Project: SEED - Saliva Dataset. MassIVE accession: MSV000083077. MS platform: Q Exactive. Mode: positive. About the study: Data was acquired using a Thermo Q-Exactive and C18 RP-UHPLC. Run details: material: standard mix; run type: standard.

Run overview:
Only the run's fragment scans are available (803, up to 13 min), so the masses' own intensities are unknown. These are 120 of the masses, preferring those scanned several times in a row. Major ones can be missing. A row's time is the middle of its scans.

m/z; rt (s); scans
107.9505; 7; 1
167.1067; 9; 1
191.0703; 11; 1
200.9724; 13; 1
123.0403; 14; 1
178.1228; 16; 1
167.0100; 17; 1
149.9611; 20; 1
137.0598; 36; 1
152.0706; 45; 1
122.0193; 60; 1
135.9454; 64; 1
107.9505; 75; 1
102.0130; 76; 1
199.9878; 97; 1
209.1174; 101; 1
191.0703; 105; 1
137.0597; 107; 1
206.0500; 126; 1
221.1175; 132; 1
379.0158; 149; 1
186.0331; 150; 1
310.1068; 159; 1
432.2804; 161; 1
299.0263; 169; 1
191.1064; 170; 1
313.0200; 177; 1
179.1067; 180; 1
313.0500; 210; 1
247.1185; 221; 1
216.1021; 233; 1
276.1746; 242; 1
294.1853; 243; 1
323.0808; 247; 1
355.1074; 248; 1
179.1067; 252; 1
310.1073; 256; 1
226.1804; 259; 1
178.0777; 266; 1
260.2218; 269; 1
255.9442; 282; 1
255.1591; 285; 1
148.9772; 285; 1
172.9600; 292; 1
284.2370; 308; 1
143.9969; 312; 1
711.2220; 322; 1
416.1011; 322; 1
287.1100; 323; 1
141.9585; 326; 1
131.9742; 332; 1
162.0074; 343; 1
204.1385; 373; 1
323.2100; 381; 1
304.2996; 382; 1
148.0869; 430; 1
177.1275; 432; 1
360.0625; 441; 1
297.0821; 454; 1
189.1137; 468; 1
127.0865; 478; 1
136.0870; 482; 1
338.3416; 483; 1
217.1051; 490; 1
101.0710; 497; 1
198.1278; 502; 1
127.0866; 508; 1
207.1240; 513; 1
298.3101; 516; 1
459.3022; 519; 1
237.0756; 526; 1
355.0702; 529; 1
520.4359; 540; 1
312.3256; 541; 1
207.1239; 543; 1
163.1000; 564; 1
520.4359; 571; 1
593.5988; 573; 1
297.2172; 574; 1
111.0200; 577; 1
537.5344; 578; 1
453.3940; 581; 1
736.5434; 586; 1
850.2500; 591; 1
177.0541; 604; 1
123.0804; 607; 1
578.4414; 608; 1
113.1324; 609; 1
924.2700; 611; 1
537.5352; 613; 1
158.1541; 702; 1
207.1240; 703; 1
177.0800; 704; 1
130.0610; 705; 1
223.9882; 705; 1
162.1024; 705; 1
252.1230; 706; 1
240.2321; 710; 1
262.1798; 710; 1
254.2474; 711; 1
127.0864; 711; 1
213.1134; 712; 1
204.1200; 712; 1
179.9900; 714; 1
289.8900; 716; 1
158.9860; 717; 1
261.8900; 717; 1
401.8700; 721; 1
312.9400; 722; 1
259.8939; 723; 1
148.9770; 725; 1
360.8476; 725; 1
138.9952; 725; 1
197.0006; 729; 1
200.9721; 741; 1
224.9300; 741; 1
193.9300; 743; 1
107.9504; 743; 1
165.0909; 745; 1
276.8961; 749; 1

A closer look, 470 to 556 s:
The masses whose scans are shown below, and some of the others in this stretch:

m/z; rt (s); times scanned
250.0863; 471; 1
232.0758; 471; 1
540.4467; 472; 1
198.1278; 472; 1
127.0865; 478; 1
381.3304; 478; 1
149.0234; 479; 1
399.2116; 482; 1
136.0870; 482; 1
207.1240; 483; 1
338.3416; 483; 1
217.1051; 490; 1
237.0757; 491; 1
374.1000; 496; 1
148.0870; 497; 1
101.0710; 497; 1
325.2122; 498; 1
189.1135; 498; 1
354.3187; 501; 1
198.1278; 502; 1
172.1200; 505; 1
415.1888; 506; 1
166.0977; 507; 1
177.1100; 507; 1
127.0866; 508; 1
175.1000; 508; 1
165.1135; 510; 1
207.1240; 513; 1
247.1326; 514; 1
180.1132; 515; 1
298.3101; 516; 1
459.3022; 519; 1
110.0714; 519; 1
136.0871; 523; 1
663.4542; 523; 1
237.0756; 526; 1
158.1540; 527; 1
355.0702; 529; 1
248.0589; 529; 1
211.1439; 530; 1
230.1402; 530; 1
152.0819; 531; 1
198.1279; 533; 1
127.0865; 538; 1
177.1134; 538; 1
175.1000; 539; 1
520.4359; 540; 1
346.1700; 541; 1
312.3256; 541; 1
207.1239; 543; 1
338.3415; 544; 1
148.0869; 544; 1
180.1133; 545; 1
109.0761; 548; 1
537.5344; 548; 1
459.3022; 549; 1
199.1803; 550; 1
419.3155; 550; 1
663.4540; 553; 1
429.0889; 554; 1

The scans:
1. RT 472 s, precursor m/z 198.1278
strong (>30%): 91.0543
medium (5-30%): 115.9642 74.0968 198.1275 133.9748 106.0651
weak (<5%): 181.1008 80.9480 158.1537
Ion formula C14H16N+; adduct and structure open. Class: Benzene and substituted derivatives.
Peak formulas, by exact mass: 198.1275: C14H16N+ precursor; 181.1008: C14H13+ loss of NH3; 106.0651: C7H8N+ loss of C7H8; 91.0543: C7H7+

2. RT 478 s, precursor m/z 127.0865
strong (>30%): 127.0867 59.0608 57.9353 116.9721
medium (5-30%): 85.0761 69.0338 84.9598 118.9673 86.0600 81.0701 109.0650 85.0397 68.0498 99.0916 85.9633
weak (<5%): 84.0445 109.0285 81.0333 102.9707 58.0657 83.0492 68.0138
C6H11N2O+; most likely C6H10N2O as [M+H]+. No structure assigned.
Peak formulas, by exact mass: 127.0867: C6H11N2O+ precursor; 99.0916: C5H11N2+ loss of CO; 86.0600: C4H8NO+ loss of C2H3N; 85.0761: C4H9N2+ loss of C2H2O; 85.0397: C3H5N2O+ loss of C3H6; 84.0445: C4H6NO+ loss of C2H5N; 83.0492: C5H7O+ loss of CH4N2; 81.0333: C5H5O+ loss of CH6N2; 69.0338: C4H5O+ loss of C2H6N2; 68.0498: C4H6N+ loss of C2H5NO; 68.0138: C3H2NO+ loss of C3H9N; 59.0608: C2H7N2+ loss of C4H4O; 58.0657: C3H8N+ loss of C3H3NO
Candidates for C6H10N2O [M+H]+, with the chance of each: 0.15 2,4-dimethyl-4,5-dihydro-1H-pyrimidin-6-one, CC1=NC(C)CC(=O)N1; 0.85 not listed

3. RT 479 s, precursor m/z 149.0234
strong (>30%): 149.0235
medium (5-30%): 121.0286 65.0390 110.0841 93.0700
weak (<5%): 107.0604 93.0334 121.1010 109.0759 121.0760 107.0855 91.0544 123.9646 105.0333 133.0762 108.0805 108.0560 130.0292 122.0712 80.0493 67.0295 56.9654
Ion formula C8H5O3+; adduct and structure open.
Peak formulas, by exact mass: 149.0235: C8H5O3+ precursor; 121.0286: C7H5O2+ loss of CO; 105.0333: C7H5O+ loss of CO2; 93.0334: C6H5O+ loss of C2O2; 65.0390: C5H5+ loss of C3O3

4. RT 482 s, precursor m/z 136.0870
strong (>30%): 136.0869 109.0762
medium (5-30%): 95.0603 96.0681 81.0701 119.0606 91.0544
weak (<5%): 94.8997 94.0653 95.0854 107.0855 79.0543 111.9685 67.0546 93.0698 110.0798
Ion formula C7H10N3+; adduct and structure open.
Peak formulas, by exact mass: 136.0869: C7H10N3+ precursor; 119.0606: C7H7N2+ loss of NH3; 109.0762: C6H9N2+ loss of HCN; 95.0603: C5H7N2+ loss of C2H3N; 94.0653: C6H8N+ loss of CH2N2; 81.0701: C6H9+ loss of CHN3; 79.0543: C6H7+ loss of CH3N3; 67.0546: C5H7+ loss of C2H3N3

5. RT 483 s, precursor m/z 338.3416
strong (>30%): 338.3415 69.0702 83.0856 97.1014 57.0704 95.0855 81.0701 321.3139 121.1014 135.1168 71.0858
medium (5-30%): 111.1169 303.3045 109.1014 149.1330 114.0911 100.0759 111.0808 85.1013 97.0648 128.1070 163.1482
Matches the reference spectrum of FA 22:1 amide: C22H43NO, ion [M+H]+. The chain is known only by its carbons and double bonds. (fatty acid amide).
Peak formulas, by exact mass: 338.3415: C22H44NO+ precursor; 321.3139: C22H41O+ loss of NH3; 303.3045: C22H39+ loss of H2O + NH3; 163.1482: C12H19+; 149.1330: C11H17+; 135.1168: C10H15+; 128.1070: C7H14NO+; 121.1014: C9H13+; 114.0911: C6H12NO+; 111.1169: C8H15+; 111.0808: C7H11O+; 109.1014: C8H13+; 100.0759: C5H10NO+; 97.1014: C7H13+; 97.0648: C6H9O+; 95.0855: C7H11+; 85.1013: C6H13+; 83.0856: C6H11+; 81.0701: C6H9+; 71.0858: C5H11+; 69.0702: C5H9+; 57.0704: C4H9+

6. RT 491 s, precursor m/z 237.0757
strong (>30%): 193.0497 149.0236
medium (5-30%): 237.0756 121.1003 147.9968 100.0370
Ion formula C12H13O5+; adduct and structure open.
Peak formulas, by exact mass: 237.0756: C12H13O5+ precursor; 193.0497: C10H9O4+ loss of C2H4O; 149.0236: C8H5O3+ loss of C4H8O2; 121.1003: C9H13+

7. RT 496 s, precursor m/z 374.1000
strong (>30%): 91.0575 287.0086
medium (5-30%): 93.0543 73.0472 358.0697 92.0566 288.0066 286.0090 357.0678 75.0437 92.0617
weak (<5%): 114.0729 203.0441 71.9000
Formula candidates: C18H20N3O2S2+, score 0.19. Low-mass fragments fit 93.0543 C3H9O3+, 75.0437 C3H7O2+.

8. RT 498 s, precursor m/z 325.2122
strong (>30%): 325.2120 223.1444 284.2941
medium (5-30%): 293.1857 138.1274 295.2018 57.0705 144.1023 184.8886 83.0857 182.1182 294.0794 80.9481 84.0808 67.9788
Precursor loses CH2O to 295.2018, CH4O to 293.1857. Low-mass fragments fit 144.1023 C7H14NO2+, 138.1274 C9H16N+, 84.0808 C5H10N+, 83.0857 C6H11+, 57.0705 C4H9+.

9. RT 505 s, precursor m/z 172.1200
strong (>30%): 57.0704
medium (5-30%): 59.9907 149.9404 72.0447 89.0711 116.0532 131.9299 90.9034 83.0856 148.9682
Low-mass fragments fit 89.0711 C3H9N2O+.

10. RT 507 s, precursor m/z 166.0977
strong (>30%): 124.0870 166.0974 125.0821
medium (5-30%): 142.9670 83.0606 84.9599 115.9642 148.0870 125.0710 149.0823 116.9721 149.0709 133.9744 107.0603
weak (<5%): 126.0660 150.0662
C8H12N3O+; most likely C8H11N3O as [M+H]+. No structure assigned.
Peak formulas, by exact mass: 166.0974: C8H12N3O+ precursor; 150.0662: C7H8N3O+ loss of CH4; 149.0709: C8H9N2O+ loss of NH3; 148.0870: C8H10N3+ loss of H2O; 126.0660: C5H8N3O+ loss of C3H4; 125.0710: C6H9N2O+ loss of C2H3N; 124.0870: C6H10N3+ loss of C2H2O; 107.0603: C6H7N2+ loss of C2H5NO; 83.0606: C4H7N2+ loss of C4H5NO

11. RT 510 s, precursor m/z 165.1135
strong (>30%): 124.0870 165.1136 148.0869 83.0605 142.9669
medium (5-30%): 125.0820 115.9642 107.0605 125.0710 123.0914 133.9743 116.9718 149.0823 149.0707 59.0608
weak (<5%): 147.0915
Ion formula C8H13N4+; adduct and structure open.
Peak formulas, by exact mass: 165.1136: C8H13N4+ precursor; 149.0823: C7H9N4+ loss of CH4; 148.0869: C8H10N3+ loss of NH3; 125.0820: C5H9N4+ loss of C3H4; 124.0870: C6H10N3+ loss of C2H3N; 123.0914: C7H11N2+ loss of CH2N2; 107.0605: C6H7N2+ loss of C2H6N2; 83.0605: C4H7N2+ loss of C4H6N2; 59.0608: C2H7N2+

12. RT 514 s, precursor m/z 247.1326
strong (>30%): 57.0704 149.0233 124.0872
Best ion formula, uncertain: C15H19O3+.
Peak formulas, by exact mass: 149.0233: C8H5O3+ loss of C7H14; 57.0704: C4H9+

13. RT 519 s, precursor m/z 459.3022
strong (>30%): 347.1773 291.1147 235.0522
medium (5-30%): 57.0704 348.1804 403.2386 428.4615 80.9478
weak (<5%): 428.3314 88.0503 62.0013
C28H44O3P+; most likely C28H43O3P as [M+H]+. No structure assigned.
Peak formulas, by exact mass: 403.2386: C24H36O3P+ loss of C4H8; 347.1773: C20H28O3P+; 291.1147: C16H20O3P+; 235.0522: C12H12O3P+; 57.0704: C4H9+
Candidates for C28H43O3P [M+H]+, with the chance of each: 0.49 bis(2,4-ditert-butylphenyl) hydrogen phosphite, CC(C)(C)c1ccc(OP(O)Oc2ccc(C(C)(C)C)cc2C(C)(C)C)c(C(C)(C)C)c1; 0.03 bis(3,5-ditert-butylphenyl) hydrogen phosphite, CC(C)(C)c1cc(OP(O)Oc2cc(C(C)(C)C)cc(C(C)(C)C)c2)cc(C(C)(C)C)c1; 0.03 bis(3,4-ditert-butylphenyl) hydrogen phosphite, CC(C)(C)c1ccc(OP(O)Oc2ccc(C(C)(C)C)c(C(C)(C)C)c2)cc1C(C)(C)C; 0.45 not listed

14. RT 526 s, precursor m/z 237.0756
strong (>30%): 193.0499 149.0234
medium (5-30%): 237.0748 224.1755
Ion formula C12H13O5+; adduct and structure open.
Peak formulas, by exact mass: 237.0748: C12H13O5+ precursor; 193.0499: C10H9O4+ loss of C2H4O; 149.0234: C8H5O3+ loss of C4H8O2
Candidates, with the chance of each: 0.28 Bis(2-Hydroxyethyl) terephthalate, O=C(OCCO)c1ccc(C(=O)OCCO)cc1 as [M+H-H2O]+; 0.08 O=C1OCCOCCOC(=O)c2ccccc21 as [M+H]+; 0.07 5-methoxy-8-(methoxymethoxy)chromen-2-one, COCOc1ccc(OC)c2ccc(=O)oc12 as [M+H]+; 0.57 not listed

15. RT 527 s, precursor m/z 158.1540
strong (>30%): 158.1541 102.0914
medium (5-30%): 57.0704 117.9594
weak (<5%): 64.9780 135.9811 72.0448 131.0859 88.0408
C9H20NO+; most likely C9H19NO as [M+H]+. No structure assigned.
Peak formulas, by exact mass: 158.1541: C9H20NO+ precursor; 102.0914: C5H12NO+ loss of C4H8; 72.0448: C3H6NO+ loss of C6H14; 57.0704: C4H9+

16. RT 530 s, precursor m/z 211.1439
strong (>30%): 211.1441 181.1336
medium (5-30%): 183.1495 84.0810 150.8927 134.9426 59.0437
Ion formula C11H19N2O2+; adduct and structure open.
Peak formulas, by exact mass: 211.1441: C11H19N2O2+ precursor; 183.1495: C10H19N2O+ loss of CO; 181.1336: C10H17N2O+ loss of CH2O; 84.0810: C5H10N+
Candidates for C11H18N2O2 [M+H]+, with the chance of each: 0.12 CC(C)C1N=C(O)C2(C)CCCN2C1=O; 0.88 not listed

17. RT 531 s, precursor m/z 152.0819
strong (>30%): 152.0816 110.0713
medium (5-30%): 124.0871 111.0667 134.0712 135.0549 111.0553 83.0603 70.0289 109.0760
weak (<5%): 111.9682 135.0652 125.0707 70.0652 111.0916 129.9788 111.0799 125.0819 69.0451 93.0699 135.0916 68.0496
Ion formula C7H10N3O+; adduct and structure open.
Peak formulas, by exact mass: 152.0816: C7H10N3O+ precursor; 135.0549: C7H7N2O+ loss of NH3; 134.0712: C7H8N3+ loss of H2O; 125.0707: C6H9N2O+ loss of HCN; 124.0871: C6H10N3+ loss of CO; 111.0553: C5H7N2O+ loss of C2H3N; 110.0713: C5H8N3+ loss of C2H2O; 109.0760: C6H9N2+ loss of HNCO; 83.0603: C4H7N2+ loss of C3H3NO; 70.0652: C4H8N+ loss of C3H2N2O; 70.0289: C3H4NO+ loss of C4H6N2; 69.0451: C3H5N2+ loss of C4H5NO; 68.0496: C4H6N+ loss of C3H4N2O

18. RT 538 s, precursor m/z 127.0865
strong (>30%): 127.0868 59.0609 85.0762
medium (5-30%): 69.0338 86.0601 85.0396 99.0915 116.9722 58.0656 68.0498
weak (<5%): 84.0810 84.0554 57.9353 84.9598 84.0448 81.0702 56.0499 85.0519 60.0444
C6H11N2O+; most likely C6H10N2O as [M+H]+. No structure assigned.
Peak formulas, by exact mass: 127.0868: C6H11N2O+ precursor; 99.0915: C5H11N2+ loss of CO; 86.0601: C4H8NO+ loss of C2H3N; 85.0762: C4H9N2+ loss of C2H2O; 85.0396: C3H5N2O+ loss of C3H6; 84.0810: C5H10N+ loss of HNCO; 84.0448: C4H6NO+ loss of C2H5N; 69.0338: C4H5O+ loss of C2H6N2; 68.0498: C4H6N+ loss of C2H5NO; 60.0444: C2H6NO+ loss of C4H5N; 59.0609: C2H7N2+ loss of C4H4O; 58.0656: C3H8N+ loss of C3H3NO; 56.0499: C3H6N+ loss of C3H5NO
Candidates for C6H10N2O [M+H]+, with the chance of each: 0.45 2,4-dimethyl-4,5-dihydro-1H-pyrimidin-6-one, CC1=NC(C)CC(=O)N1; 0.06 2-methyl-1,4,5,6-tetrahydro-1,3-diazepin-7-one, CC1=NCCCC(=O)N1; 0.49 not listed

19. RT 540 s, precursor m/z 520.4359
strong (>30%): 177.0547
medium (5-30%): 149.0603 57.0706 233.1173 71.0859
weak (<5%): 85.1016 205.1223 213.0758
C32H58NO4+; most likely C32H54O4 as [M+NH4]+. No structure assigned.
Peak formulas, by exact mass: 233.1173: C14H17O3+; 205.1223: C13H17O2+; 177.0547: C10H9O3+; 149.0603: C9H9O2+; 85.1016: C6H13+; 71.0859: C5H11+; 57.0706: C4H9+

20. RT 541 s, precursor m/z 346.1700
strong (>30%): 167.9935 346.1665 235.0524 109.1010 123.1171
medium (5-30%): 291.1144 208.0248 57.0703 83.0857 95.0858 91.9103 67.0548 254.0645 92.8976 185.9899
Low-mass fragments fit 123.1171 C9H15+, 109.1010 C8H13+, 95.0858 C7H11+, 83.0857 C6H11+, 67.0548 C5H7+, 57.0703 C4H9+.

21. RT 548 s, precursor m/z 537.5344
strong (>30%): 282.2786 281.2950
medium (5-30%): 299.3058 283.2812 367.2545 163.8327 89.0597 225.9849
[M+H]+ of C34H68N2O2; a weak lead is N-[2-(hexadecanoylamino)ethyl]hexadecanamide, CCCCCCCCCCCCCCCC(=O)NCCNC(=O)CCCCCCCCCCCCCCC or something close to it. Class: Fatty Acyls.
Peak formulas, by exact mass: 299.3058: C18H39N2O+; 282.2786: C18H36NO+; 281.2950: C18H37N2+

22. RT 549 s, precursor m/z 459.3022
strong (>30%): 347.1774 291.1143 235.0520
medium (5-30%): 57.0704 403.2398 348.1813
C28H44O3P+; most likely C28H43O3P as [M+H]+. No structure assigned.
Peak formulas, by exact mass: 403.2398: C24H36O3P+ loss of C4H8; 347.1774: C20H28O3P+; 291.1143: C16H20O3P+; 235.0520: C12H12O3P+; 57.0704: C4H9+
Candidates for C28H43O3P [M+H]+, with the chance of each: 0.49 bis(2,4-ditert-butylphenyl) hydrogen phosphite, CC(C)(C)c1ccc(OP(O)Oc2ccc(C(C)(C)C)cc2C(C)(C)C)c(C(C)(C)C)c1; 0.03 bis(3,5-ditert-butylphenyl) hydrogen phosphite, CC(C)(C)c1cc(OP(O)Oc2cc(C(C)(C)C)cc(C(C)(C)C)c2)cc(C(C)(C)C)c1; 0.03 bis(3,4-ditert-butylphenyl) hydrogen phosphite, CC(C)(C)c1ccc(OP(O)Oc2ccc(C(C)(C)C)c(C(C)(C)C)c2)cc1C(C)(C)C; 0.45 not listed

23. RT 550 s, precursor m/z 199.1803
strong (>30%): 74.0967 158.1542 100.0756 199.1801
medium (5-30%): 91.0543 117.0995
Ion formula C11H23N2O+; adduct and structure open. Class: Organic carbonic acids and derivatives.
Peak formulas, by exact mass: 199.1801: C11H23N2O+ precursor; 158.1542: C9H20NO+ loss of C2H3N; 100.0756: C5H10NO+ loss of C6H13N; 91.0543: C7H7+; 74.0967: C4H12N+

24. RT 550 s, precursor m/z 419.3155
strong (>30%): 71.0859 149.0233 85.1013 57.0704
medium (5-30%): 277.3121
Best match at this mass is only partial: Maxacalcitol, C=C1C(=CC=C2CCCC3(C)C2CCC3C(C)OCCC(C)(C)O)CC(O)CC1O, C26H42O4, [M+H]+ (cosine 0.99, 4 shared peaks). Formula candidates: C26H43O4+, score 0.89. The first would be C26H42O4 as [M+H]+. Under C26H43O4+: fragment formulas: 149.0233 C8H5O3+, 85.1013 C6H13+, 71.0859 C5H11+, 57.0704 C4H9+.

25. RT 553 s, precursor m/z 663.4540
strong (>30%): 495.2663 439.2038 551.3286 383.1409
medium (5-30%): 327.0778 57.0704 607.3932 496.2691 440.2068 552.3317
C42H63O4P, [M+H]+: Tris(2,4-di-tert-butylphenyl)phosphate or an isomer (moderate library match). CC(C)(C)c1ccc(OP(=O)(Oc2ccc(C(C)(C)C)cc2C(C)(C)C)Oc2ccc(C(C)(C)C)cc2C(C)(C)C)c(C(C)(C)C)c1.
Peak formulas, by exact mass: 607.3932: C38H56O4P+ loss of C4H8; 551.3286: C34H48O4P+; 495.2663: C30H40O4P+; 439.2038: C26H32O4P+; 383.1409: C22H24O4P+; 327.0778: C18H16O4P+

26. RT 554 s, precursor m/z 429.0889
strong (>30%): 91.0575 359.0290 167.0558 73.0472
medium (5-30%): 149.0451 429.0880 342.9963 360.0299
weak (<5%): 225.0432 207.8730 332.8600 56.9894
Likely siloxane background ion.

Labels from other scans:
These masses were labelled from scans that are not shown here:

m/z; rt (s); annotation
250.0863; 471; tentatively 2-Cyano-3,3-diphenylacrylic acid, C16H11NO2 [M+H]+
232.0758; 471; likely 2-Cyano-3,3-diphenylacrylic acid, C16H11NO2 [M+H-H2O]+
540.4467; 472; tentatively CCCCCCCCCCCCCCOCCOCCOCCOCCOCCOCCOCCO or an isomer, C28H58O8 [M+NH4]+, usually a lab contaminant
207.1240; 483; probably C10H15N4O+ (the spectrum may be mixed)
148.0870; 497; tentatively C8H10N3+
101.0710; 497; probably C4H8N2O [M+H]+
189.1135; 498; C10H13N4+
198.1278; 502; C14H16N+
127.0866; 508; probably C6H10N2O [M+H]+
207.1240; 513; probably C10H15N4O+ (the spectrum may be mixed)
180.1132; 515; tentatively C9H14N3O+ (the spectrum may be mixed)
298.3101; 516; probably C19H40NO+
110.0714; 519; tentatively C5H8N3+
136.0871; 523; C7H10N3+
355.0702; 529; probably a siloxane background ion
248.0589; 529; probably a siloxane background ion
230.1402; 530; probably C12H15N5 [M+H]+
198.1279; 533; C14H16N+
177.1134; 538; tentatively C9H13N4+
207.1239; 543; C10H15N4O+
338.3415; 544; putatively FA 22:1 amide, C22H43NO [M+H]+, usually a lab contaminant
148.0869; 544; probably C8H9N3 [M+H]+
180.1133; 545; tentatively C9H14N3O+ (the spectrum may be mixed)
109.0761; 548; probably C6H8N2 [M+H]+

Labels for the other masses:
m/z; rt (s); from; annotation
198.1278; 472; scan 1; C14H16N+
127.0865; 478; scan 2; probably C6H10N2O [M+H]+
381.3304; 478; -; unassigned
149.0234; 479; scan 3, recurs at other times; C8H5O3+ (perhaps background, or a peak's tail)
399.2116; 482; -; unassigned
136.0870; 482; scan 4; C7H10N3+
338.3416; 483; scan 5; putatively FA 22:1 amide, C22H43NO [M+H]+, usually a lab contaminant
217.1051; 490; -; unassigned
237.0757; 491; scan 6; C12H13O5+
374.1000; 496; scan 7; unassigned
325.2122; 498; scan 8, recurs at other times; unassigned (perhaps background, or a peak's tail)
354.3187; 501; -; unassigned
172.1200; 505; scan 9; unassigned
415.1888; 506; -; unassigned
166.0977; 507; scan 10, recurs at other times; probably C8H11N3O [M+H]+ (perhaps background, or a peak's tail)
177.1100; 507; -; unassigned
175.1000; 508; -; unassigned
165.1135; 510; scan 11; C8H13N4+
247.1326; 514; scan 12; tentatively C15H19O3+
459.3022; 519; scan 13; probably C28H43O3P [M+H]+
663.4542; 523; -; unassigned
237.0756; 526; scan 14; C12H13O5+
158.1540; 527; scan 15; probably C9H19NO [M+H]+
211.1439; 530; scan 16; C11H19N2O2+
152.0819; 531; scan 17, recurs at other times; C7H10N3O+ (perhaps background, or a peak's tail)
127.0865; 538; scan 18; probably C6H10N2O [M+H]+
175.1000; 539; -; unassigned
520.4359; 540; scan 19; probably C32H54O4 [M+NH4]+
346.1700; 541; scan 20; unassigned
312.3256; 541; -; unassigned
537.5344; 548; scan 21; tentatively N-[2-(hexadecanoylamino)ethyl]hexadecanamide or an isomer, C34H68N2O2 [M+H]+, usually a lab contaminant
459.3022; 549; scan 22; probably C28H43O3P [M+H]+
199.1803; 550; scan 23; C11H23N2O+
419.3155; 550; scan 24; unassigned
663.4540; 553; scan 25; tentatively Tris(2,4-di-tert-butylphenyl)phosphate or an isomer, C42H63O4P [M+H]+, usually a lab contaminant
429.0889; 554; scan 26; probably a siloxane background ion